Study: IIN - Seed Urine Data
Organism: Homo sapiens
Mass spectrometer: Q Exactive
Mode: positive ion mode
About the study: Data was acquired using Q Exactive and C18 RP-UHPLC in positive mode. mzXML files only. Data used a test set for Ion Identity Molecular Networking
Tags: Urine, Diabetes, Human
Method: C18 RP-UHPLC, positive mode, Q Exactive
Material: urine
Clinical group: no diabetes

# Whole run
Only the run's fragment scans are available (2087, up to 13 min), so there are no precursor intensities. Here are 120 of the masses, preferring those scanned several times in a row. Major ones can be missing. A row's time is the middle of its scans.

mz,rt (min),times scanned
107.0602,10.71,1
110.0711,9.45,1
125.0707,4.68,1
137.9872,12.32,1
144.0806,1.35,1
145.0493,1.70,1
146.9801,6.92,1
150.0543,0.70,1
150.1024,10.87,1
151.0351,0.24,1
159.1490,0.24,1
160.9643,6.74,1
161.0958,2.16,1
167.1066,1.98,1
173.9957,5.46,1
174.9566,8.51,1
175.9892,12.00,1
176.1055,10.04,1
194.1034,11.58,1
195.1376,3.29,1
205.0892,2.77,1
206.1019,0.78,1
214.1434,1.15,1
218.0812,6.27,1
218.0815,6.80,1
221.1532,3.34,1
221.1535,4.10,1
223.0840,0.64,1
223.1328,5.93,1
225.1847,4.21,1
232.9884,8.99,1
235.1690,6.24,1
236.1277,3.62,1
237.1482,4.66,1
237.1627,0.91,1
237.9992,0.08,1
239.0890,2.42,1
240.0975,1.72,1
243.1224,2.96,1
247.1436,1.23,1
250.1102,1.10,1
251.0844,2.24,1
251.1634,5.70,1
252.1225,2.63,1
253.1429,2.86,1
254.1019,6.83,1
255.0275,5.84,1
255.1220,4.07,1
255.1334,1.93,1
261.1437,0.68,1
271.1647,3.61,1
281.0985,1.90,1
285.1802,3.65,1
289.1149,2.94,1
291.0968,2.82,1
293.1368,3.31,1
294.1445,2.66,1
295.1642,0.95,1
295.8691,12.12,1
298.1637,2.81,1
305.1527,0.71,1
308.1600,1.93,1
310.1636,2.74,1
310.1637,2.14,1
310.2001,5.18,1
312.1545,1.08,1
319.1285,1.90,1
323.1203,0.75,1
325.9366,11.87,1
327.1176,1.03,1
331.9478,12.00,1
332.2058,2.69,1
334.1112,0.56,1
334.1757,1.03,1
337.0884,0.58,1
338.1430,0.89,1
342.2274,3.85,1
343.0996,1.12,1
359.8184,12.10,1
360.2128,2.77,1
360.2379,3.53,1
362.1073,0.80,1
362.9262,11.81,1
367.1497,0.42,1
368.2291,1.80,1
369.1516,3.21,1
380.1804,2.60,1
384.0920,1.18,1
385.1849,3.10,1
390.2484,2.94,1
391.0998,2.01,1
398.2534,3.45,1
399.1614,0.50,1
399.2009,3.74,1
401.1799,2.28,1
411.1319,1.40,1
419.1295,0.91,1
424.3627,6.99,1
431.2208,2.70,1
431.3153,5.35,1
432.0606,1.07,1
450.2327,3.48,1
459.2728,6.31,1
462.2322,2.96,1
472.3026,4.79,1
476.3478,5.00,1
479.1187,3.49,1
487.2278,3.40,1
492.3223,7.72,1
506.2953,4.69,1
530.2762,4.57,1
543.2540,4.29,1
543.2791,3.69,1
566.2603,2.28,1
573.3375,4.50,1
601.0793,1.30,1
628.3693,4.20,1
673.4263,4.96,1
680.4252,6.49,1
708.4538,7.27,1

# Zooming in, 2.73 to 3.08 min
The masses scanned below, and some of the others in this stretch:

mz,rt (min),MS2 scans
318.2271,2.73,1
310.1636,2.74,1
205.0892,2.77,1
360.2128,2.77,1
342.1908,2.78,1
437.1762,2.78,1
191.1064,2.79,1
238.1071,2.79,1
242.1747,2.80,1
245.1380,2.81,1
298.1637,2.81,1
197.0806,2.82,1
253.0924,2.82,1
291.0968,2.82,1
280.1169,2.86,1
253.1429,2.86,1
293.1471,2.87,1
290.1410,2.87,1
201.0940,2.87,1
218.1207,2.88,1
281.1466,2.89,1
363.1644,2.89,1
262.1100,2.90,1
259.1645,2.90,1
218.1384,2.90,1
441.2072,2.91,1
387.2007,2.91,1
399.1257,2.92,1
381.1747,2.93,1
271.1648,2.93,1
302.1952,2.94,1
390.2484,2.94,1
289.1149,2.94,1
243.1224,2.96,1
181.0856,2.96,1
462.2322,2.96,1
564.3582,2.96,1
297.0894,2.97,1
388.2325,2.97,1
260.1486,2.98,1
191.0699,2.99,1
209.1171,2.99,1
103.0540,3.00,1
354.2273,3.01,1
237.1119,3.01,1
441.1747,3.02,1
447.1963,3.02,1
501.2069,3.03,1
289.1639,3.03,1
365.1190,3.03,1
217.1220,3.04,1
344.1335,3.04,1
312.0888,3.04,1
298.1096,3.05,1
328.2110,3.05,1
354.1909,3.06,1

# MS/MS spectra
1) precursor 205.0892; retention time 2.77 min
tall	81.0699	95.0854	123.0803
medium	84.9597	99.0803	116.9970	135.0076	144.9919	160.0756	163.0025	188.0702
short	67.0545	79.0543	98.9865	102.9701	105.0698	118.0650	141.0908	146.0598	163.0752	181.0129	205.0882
Best ion formula, uncertain: C9H17O3S+.
Peak assignments:
67.0545: C5H7+ (loss of C4H10O3S)
79.0543: C6H7+
81.0699: C6H9+ (loss of C3H8O3S)
95.0854: C7H11+ (loss of C2H6O3S)
99.0803: C6H11O+ (loss of C3H6O2S)
105.0698: C8H9+
123.0803: C8H11O+
141.0908: C8H13O2+ (loss of CH4OS)
205.0882: C9H17O3S+ (precursor)

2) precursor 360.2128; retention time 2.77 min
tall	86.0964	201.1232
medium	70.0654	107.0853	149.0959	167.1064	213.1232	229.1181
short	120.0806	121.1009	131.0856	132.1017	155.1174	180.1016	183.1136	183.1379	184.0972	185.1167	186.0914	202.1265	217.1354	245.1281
Tentatively Asp-Ile-Ile, CCC(C)C(NC(=O)C(NC(=O)C(N)CC(=O)O)C(C)CC)C(=O)O or a related isomer (C16H29N3O6, [M+H]+).
Peak assignments:
70.0654: C4H8N+
86.0964: C5H12N+
107.0853: C8H11+
120.0806: C8H10N+
121.1009: C9H13+
131.0856: C10H11+
132.1017: C6H14NO2+
149.0959: C10H13O+
155.1174: C8H15N2O+
167.1064: C10H15O2+ (loss of C6H15N3O4)
180.1016: C10H14NO2+ (loss of C6H16N2O4)
183.1136: C9H15N2O2+ (loss of C7H15NO4)
183.1379: C11H19O2+ (loss of C5H11N3O4)
184.0972: C9H14NO3+ (loss of C7H16N2O3)
185.1167: C10H17O3+ (loss of C6H13N3O3)
186.0914: C12H12NO+
201.1232: C9H17N2O3+ (loss of C7H13NO3)
213.1232: C10H17N2O3+ (loss of C6H13NO3)
229.1181: C10H17N2O4+ (loss of C6H13NO2)
245.1281: C14H17N2O2+

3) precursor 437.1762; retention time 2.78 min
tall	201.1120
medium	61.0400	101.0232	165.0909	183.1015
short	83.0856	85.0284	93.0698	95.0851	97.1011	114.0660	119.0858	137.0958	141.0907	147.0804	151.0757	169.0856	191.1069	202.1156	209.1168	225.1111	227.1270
Formula candidates: C17H29N2O11+, score 0.83. Top candidate: [M+H]+ of C17H28N2O11. Assuming C17H29N2O11+: fragment formulas: 227.1270 C12H19O4+, 209.1168 C12H17O3+, 201.1120 C10H17O4+, 183.1015 C10H15O3+, 169.0856 C9H13O3+, 165.0909 C10H13O2+, 151.0757 C9H11O2+, 147.0804 C10H11O+, 141.0907 C8H13O2+, 137.0958 C9H13O+, 119.0858 C9H11+, 101.0232 C4H5O3+, 95.0851 C7H11+, 85.0284 C4H5O2+, 83.0856 C6H11+.

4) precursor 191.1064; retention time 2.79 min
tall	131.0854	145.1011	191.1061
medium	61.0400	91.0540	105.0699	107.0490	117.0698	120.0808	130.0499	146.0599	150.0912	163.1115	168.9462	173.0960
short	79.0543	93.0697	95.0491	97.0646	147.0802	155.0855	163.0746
Losses from the precursor: H2O to 173.0960, CO to 163.1115, CH2O2 to 145.1011, C2H4O2 to 131.0854. Fragments with one fitting formula: 163.1115 C11H15O+, 150.0912 C9H12NO+, 145.1011 C11H13+, 131.0854 C10H11+, 120.0808 C8H10N+, 117.0698 C9H9+, 107.0490 C7H7O+, 105.0699 C8H9+, 97.0646 C6H9O+, 95.0491 C6H7O+, 93.0697 C7H9+, 91.0540 C7H7+, 79.0543 C6H7+. Commonly read as 120.0808 (phenylalanine immonium), 91.0540 (benzyl or tropylium), though other structures fit.

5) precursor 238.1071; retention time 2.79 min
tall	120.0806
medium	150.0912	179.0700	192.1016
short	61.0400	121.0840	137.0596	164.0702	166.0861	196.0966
Likely formula C12H15NO4 ([M+H]+, ion C12H16NO4+). Likely class: Carboxylic acids and derivatives.
Peak assignments:
120.0806: C8H10N+ (loss of C4H6O4)
137.0596: C8H9O2+ (loss of C4H7NO2)
150.0912: C9H12NO+ (loss of C3H4O3)
164.0702: C9H10NO2+ (loss of C3H6O2)
166.0861: C9H12NO2+ (loss of C3H4O2)
179.0700: C10H11O3+ (loss of C2H5NO)
192.1016: C11H14NO2+ (loss of CH2O2)
196.0966: C10H14NO3+ (loss of C2H2O)
Chance of each structure for C12H15NO4 [M+H]+:
N-lactoyl-phenylalanine, CC(O)C(=O)NC(Cc1ccccc1)C(=O)O 0.21
something else 0.79

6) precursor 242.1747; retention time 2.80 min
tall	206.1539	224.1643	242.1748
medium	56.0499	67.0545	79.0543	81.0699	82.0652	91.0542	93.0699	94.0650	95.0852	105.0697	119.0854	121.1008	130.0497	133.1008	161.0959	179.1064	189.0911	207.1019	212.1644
Composition C13H24NO3+; not identified further.
Peak assignments:
56.0499: C3H6N+ (loss of C10H18O3)
67.0545: C5H7+ (loss of C8H17NO3)
79.0543: C6H7+ (loss of C7H17NO3)
81.0699: C6H9+ (loss of C7H15NO3)
82.0652: C5H8N+ (loss of C8H16O3)
91.0542: C7H7+
93.0699: C7H9+ (loss of C6H15NO3)
94.0650: C6H8N+ (loss of C7H16O3)
95.0852: C7H11+ (loss of C6H13NO3)
105.0697: C8H9+
119.0854: C9H11+
121.1008: C9H13+ (loss of C4H11NO3)
130.0497: C5H8NO3+ (loss of C8H16)
133.1008: C10H13+
161.0959: C11H13O+
179.1064: C11H15O2+
206.1539: C13H20NO+ (loss of 2 H2O)
212.1644: C12H22NO2+ (loss of CH2O)
224.1643: C13H22NO2+ (loss of H2O)
242.1748: C13H24NO3+ (precursor)

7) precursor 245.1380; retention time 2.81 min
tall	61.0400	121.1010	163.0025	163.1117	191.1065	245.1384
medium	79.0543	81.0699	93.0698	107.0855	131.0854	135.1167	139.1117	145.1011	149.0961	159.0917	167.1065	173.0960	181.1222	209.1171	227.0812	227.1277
Losses from the precursor: H2O to 227.1277, 2 H2O to 209.1171, 3 H2O to 191.1065, CH2O2 + H2O to 181.1222. Fragments with one fitting formula: 159.0917 C10H11N2+, 139.1117 C9H15O+, 135.1167 C10H15+, 121.1010 C9H13+, 107.0855 C8H11+, 93.0698 C7H9+, 81.0699 C6H9+, 79.0543 C6H7+. Commonly read as 159.0917 (tryptophan immonium), though other structures fit.

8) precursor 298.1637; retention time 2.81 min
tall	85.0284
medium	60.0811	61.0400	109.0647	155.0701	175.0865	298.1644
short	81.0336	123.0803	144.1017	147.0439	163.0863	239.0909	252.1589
Best ion formula, uncertain: C15H24NO5+. Another ion of the same compound would help confirm this.
Peak assignments:
60.0811: C3H10N+
81.0336: C5H5O+
85.0284: C4H5O2+
109.0647: C7H9O+ (loss of C8H15NO4)
123.0803: C8H11O+ (loss of C7H13NO4)
144.1017: C7H14NO2+ (loss of C8H10O3)
147.0439: C9H7O2+
155.0701: C8H11O3+ (loss of C7H13NO2)
239.0909: C12H15O5+ (loss of C3H9N)
252.1589: C14H22NO3+ (loss of CH2O2)
298.1644: C15H24NO5+ (precursor)

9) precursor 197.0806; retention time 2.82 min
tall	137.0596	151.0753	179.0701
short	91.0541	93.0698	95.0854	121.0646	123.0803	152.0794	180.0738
Tentative: Xanthoxylin (C10H12O4, [M+H]+), COc1cc(O)c(C(C)=O)c(OC)c1, or a close isomer. (Organic oxygen compounds / Organooxygen compounds).
Peak assignments:
91.0541: C7H7+ (loss of C3H6O4)
93.0698: C7H9+ (loss of C3H4O4)
121.0646: C8H9O+ (loss of C2H4O3)
123.0803: C8H11O+ (loss of C2H2O3)
137.0596: C8H9O2+ (loss of C2H4O2)
151.0753: C9H11O2+ (loss of CH2O2)
179.0701: C10H11O3+ (loss of H2O)

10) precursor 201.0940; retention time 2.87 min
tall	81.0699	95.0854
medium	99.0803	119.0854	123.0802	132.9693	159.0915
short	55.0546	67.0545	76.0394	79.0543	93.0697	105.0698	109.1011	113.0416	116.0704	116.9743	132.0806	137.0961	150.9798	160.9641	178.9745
Composition C10H17O2S+; not identified further.
Peak assignments:
67.0545: C5H7+ (loss of C5H10O2S)
79.0543: C6H7+ (loss of C4H10O2S)
81.0699: C6H9+ (loss of C4H8O2S)
93.0697: C7H9+ (loss of C3H8O2S)
95.0854: C7H11+ (loss of C3H6O2S)
99.0803: C6H11O+ (loss of C4H6OS)
105.0698: C8H9+
119.0854: C9H11+
123.0802: C8H11O+ (loss of C2H6OS)
137.0961: C9H13O+ (loss of CH4OS)

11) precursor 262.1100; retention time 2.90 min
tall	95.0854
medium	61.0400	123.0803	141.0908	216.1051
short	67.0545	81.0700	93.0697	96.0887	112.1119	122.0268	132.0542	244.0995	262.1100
Likely formula C11H19NO4S ([M+H]+, ion C11H20NO4S+). Likely class: Carboxylic acids and derivatives.
Peak assignments:
67.0545: C5H7+ (loss of C6H13NO4S)
81.0700: C6H9+ (loss of C5H11NO4S)
95.0854: C7H11+ (loss of C4H9NO4S)
112.1119: C7H14N+ (loss of C4H6O4S)
122.0268: C3H8NO2S+ (loss of C8H12O2)
123.0803: C8H11O+ (loss of C3H9NO3S)
141.0908: C8H13O2+ (loss of C3H7NO2S)
216.1051: C10H18NO2S+ (loss of CH2O2)
244.0995: C11H18NO3S+ (loss of H2O)
262.1100: C11H20NO4S+ (precursor)

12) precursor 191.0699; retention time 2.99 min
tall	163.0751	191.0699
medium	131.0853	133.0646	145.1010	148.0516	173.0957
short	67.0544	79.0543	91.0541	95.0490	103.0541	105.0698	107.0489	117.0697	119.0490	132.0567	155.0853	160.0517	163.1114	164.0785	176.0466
Composition C11H11O3+; not identified further.
Peak assignments:
67.0544: C5H7+ (loss of C6H4O3)
79.0543: C6H7+ (loss of C5H4O3)
91.0541: C7H7+ (loss of C4H4O3)
95.0490: C6H7O+ (loss of C5H4O2)
103.0541: C8H7+ (loss of C3H4O3)
105.0698: C8H9+ (loss of C3H2O3)
107.0489: C7H7O+ (loss of C4H4O2)
117.0697: C9H9+ (loss of C2H2O3)
119.0490: C8H7O+ (loss of C3H4O2)
133.0646: C9H9O+ (loss of C2H2O2)
148.0516: C9H8O2+•
160.0517: C10H8O2+•
163.0751: C10H11O2+ (loss of CO)
176.0466: C10H8O3+•
191.0699: C11H11O3+ (precursor)

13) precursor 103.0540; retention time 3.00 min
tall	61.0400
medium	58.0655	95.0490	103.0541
Composition C8H7+; not identified further. May be an in-source fragment. Much of the strong signal is not assigned to this ion.

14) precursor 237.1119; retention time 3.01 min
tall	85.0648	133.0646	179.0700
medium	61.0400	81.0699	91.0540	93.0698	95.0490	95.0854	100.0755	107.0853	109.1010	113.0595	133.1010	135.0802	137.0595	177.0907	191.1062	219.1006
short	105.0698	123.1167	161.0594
Likely formula C13H16O4 ([M+H]+, ion C13H17O4+).
Peak assignments:
81.0699: C6H9+ (loss of C7H8O4)
85.0648: C5H9O+ (loss of C8H8O3)
91.0540: C7H7+ (loss of C6H10O4)
93.0698: C7H9+ (loss of C6H8O4)
95.0490: C6H7O+ (loss of C7H10O3)
95.0854: C7H11+ (loss of C6H6O4)
105.0698: C8H9+ (loss of C5H8O4)
107.0853: C8H11+ (loss of C5H6O4)
109.1010: C8H13+ (loss of C5H4O4)
113.0595: C6H9O2+ (loss of C7H8O2)
123.1167: C9H15+ (loss of C4H2O4)
133.0646: C9H9O+ (loss of C4H8O3)
133.1010: C10H13+ (loss of C3H4O4)
135.0802: C9H11O+ (loss of C4H6O3)
137.0595: C8H9O2+ (loss of C5H8O2)
161.0594: C10H9O2+ (loss of C3H8O2)
177.0907: C11H13O2+ (loss of C2H4O2)
179.0700: C10H11O3+ (loss of C3H6O)
191.1062: C12H15O2+ (loss of CH2O2)
219.1006: C13H15O3+ (loss of H2O)

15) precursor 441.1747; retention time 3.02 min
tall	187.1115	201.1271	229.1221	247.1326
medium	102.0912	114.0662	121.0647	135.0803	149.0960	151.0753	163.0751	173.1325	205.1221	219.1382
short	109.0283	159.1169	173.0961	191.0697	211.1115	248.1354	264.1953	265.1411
Likely formula C21H28O10 ([M+H]+, ion C21H29O10+).
Peak assignments:
109.0283: C6H5O2+
121.0647: C8H9O+
135.0803: C9H11O+
149.0960: C10H13O+
151.0753: C9H11O2+
159.1169: C12H15+
163.0751: C10H11O2+
173.0961: C12H13O+
173.1325: C13H17+
187.1115: C13H15O+
191.0697: C11H11O3+
201.1271: C14H17O+
205.1221: C13H17O2+
211.1115: C15H15O+
219.1382: C14H19O2+
229.1221: C15H17O2+
247.1326: C15H19O3+ (loss of C6H10O7)

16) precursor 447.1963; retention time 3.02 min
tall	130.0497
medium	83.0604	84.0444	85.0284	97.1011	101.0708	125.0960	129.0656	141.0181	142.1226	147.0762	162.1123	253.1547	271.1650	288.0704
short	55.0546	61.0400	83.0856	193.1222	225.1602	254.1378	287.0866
Likely formula C19H30N2O10 ([M+H]+, ion C19H31N2O10+).
Peak assignments:
55.0546: C4H7+
83.0604: C4H7N2+
83.0856: C6H11+
84.0444: C4H6NO+
85.0284: C4H5O2+
97.1011: C7H13+
101.0708: C4H9N2O+
125.0960: C8H13O+
129.0656: C5H9N2O2+
130.0497: C5H8NO3+
141.0181: C6H5O4+
142.1226: C8H16NO+
147.0762: C5H11N2O3+
162.1123: C7H16NO3+
193.1222: C12H17O2+
225.1602: C12H21N2O2+
253.1547: C13H21N2O3+ (loss of C6H10O7)
254.1378: C13H20NO4+ (loss of C6H11NO6)
271.1650: C13H23N2O4+ (loss of C6H8O6)
287.0866: C11H15N2O7+ (loss of C8H16O3)
288.0704: C11H14NO8+ (loss of C8H17NO2)

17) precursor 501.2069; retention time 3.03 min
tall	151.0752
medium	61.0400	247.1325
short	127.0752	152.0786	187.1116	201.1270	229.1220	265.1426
Formula candidates: C22H33N2O11+, score 0.63. Assuming C22H33N2O11+: assigned product ions: 265.1426 C15H21O4+, 247.1325 C15H19O3+, 229.1220 C15H17O2+, 151.0752 C9H11O2+, 127.0752 C7H11O2+.

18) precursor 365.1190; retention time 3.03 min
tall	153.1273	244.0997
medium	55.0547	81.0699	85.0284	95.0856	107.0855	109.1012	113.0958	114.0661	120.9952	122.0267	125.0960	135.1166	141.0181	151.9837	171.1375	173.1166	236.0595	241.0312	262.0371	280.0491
Likely formula C14H24N2O5S2 ([M+H]+, ion C14H25N2O5S2+).
Peak assignments:
55.0547: C4H7+
81.0699: C6H9+
85.0284: C4H5O2+
95.0856: C7H11+
107.0855: C8H11+
109.1012: C8H13+
113.0958: C7H13O+
120.9952: C3H5O3S+
122.0267: C3H8NO2S+
125.0960: C8H13O+
135.1166: C10H15+
141.0181: C6H5O4+
151.9837: C3H6NO2S2+
153.1273: C10H17O+
171.1375: C10H19O2+ (loss of C4H6N2O3S2)
173.1166: C9H17O3+ (loss of C5H8N2O2S2)
236.0595: C8H14NO5S+ (loss of C6H11NS)
241.0312: C6H13N2O4S2+ (loss of C8H12O)
244.0997: C11H18NO3S+ (loss of C3H7NO2S)

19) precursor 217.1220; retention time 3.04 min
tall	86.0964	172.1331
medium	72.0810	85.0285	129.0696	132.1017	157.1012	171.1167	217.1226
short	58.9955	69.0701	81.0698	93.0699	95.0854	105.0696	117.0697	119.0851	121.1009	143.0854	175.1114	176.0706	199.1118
Losses from the precursor: CH2O2 to 171.1167, C2H4O2 to 157.1012. Fragments with one fitting formula: 171.1167 C13H15+, 157.1012 C12H13+, 129.0696 C10H9+, 121.1009 C9H13+, 119.0851 C9H11+, 117.0697 C9H9+, 105.0696 C8H9+, 95.0854 C7H11+, 93.0699 C7H9+, 86.0964 C5H12N+, 85.0285 C4H5O2+, 81.0698 C6H9+, 72.0810 C4H10N+, 69.0701 C5H9+. Commonly read as 86.0964 (leucine or isoleucine immonium), though other structures fit.

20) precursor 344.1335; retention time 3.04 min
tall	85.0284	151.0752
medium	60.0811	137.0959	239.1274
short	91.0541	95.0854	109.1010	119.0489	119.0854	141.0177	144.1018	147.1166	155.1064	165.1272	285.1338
Composition C15H22NO8+; not identified further. Likely class: Organooxygen compounds.
Peak assignments:
85.0284: C4H5O2+
95.0854: C7H11+
109.1010: C8H13+
119.0489: C8H7O+
119.0854: C9H11+
137.0959: C9H13O+
147.1166: C11H15+ (loss of C4H7NO8)
151.0752: C9H11O2+ (loss of C6H11NO6)
165.1272: C11H17O+ (loss of C4H5NO7)
239.1274: C13H19O4+ (loss of C2H3NO4)

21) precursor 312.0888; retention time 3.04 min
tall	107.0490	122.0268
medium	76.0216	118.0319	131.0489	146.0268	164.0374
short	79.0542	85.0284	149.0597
Formula candidates: C14H18NO5S+, score 0.27. Fragments with one fitting formula: 107.0490 C7H7O+.

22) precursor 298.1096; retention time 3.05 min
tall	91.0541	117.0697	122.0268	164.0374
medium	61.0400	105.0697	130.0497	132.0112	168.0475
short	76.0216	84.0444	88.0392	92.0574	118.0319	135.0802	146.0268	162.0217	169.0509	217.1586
Tentatively CC(=O)NC(CSC(CCO)c1ccccc1)C(=O)O or a related isomer (C14H19NO4S, [M+H]+). Likely class: Carboxylic acids and derivatives.
Peak assignments:
76.0216: C2H6NS+
84.0444: C4H6NO+
88.0392: C3H6NO2+
91.0541: C7H7+
105.0697: C8H9+ (loss of C6H11NO4S)
117.0697: C9H9+ (loss of C5H11NO4S)
118.0319: C4H8NOS+ (loss of C10H12O3)
122.0268: C3H8NO2S+ (loss of C11H12O2)
130.0497: C5H8NO3+ (loss of C9H12OS)
132.0112: C4H6NO2S+ (loss of C10H14O2)
135.0802: C9H11O+ (loss of C5H9NO3S)
146.0268: C5H8NO2S+ (loss of C9H12O2)
164.0374: C5H10NO3S+ (loss of C9H10O)
168.0475: C8H10NOS+ (loss of C6H10O3)
Chance of each structure for C14H19NO4S [M+H]+:
CC(=O)NC(CSC(CCO)c1ccccc1)C(=O)O 0.39
something else 0.61

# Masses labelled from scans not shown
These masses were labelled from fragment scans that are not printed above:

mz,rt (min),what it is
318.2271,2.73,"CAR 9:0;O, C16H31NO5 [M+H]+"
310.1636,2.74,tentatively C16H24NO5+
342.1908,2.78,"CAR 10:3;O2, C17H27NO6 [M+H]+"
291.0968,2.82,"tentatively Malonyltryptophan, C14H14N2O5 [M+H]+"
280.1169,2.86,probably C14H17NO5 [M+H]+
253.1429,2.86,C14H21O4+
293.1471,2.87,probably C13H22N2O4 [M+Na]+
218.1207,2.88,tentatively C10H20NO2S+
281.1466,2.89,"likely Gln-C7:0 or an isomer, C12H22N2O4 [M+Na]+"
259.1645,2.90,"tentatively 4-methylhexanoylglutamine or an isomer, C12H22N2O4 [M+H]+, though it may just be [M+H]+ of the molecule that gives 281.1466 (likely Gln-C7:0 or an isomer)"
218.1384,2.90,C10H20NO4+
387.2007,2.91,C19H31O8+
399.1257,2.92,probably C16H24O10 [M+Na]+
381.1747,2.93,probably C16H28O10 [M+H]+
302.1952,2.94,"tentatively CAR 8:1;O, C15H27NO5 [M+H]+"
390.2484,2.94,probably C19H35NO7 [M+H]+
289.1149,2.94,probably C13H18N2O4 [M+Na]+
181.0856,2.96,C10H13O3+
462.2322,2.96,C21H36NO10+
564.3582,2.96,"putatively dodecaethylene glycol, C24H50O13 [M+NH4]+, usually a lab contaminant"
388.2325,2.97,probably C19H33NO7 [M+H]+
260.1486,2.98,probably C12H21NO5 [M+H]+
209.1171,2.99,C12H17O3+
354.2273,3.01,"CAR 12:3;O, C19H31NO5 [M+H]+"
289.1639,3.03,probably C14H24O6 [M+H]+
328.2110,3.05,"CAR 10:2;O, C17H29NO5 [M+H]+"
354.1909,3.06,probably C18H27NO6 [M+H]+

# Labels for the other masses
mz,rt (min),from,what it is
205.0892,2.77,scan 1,tentatively C9H17O3S+
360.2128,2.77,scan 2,"tentatively Asp-Ile-Ile or an isomer, C16H29N3O6 [M+H]+"
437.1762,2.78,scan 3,no label
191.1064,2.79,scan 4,no label
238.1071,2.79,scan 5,probably C12H15NO4 [M+H]+
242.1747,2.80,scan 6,C13H24NO3+
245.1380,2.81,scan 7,no label
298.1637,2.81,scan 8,tentatively C15H24NO5+
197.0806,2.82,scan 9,"tentatively Xanthoxylin or an isomer, C10H12O4 [M+H]+"
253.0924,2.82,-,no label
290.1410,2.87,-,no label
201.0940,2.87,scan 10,C10H17O2S+
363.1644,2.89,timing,probably [M+H-H2O]+ of the molecule that gives 381.1747 (C16H28O10)
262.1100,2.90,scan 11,probably C11H19NO4S [M+H]+
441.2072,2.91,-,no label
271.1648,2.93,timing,probably [M+H]+ of the molecule that gives 293.1471 (C13H22N2O4)
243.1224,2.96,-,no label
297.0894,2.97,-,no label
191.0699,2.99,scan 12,C11H11O3+
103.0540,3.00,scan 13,probably C8H7+ (the spectrum may be mixed)
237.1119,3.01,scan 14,probably C13H16O4 [M+H]+
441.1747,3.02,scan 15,probably C21H28O10 [M+H]+
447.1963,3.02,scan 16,probably C19H30N2O10 [M+H]+
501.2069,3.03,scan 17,no label
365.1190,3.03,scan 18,probably C14H24N2O5S2 [M+H]+
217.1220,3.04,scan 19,no label
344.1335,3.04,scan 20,C15H22NO8+
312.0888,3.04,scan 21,no label
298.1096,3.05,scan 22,"tentatively CC(=O)NC(CSC(CCO)c1ccccc1)C(=O)O or an isomer, C14H19NO4S [M+H]+"

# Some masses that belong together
- At 2.87 min, 2 masses probably come from one molecule, C13H22N2O4: 293.1471 [M+Na]+ and 271.1648 [M+H]+.
- At 2.93 min, 2 masses probably come from one molecule, C16H28O10: 381.1747 [M+H]+ and 363.1644 [M+H-H2O]+.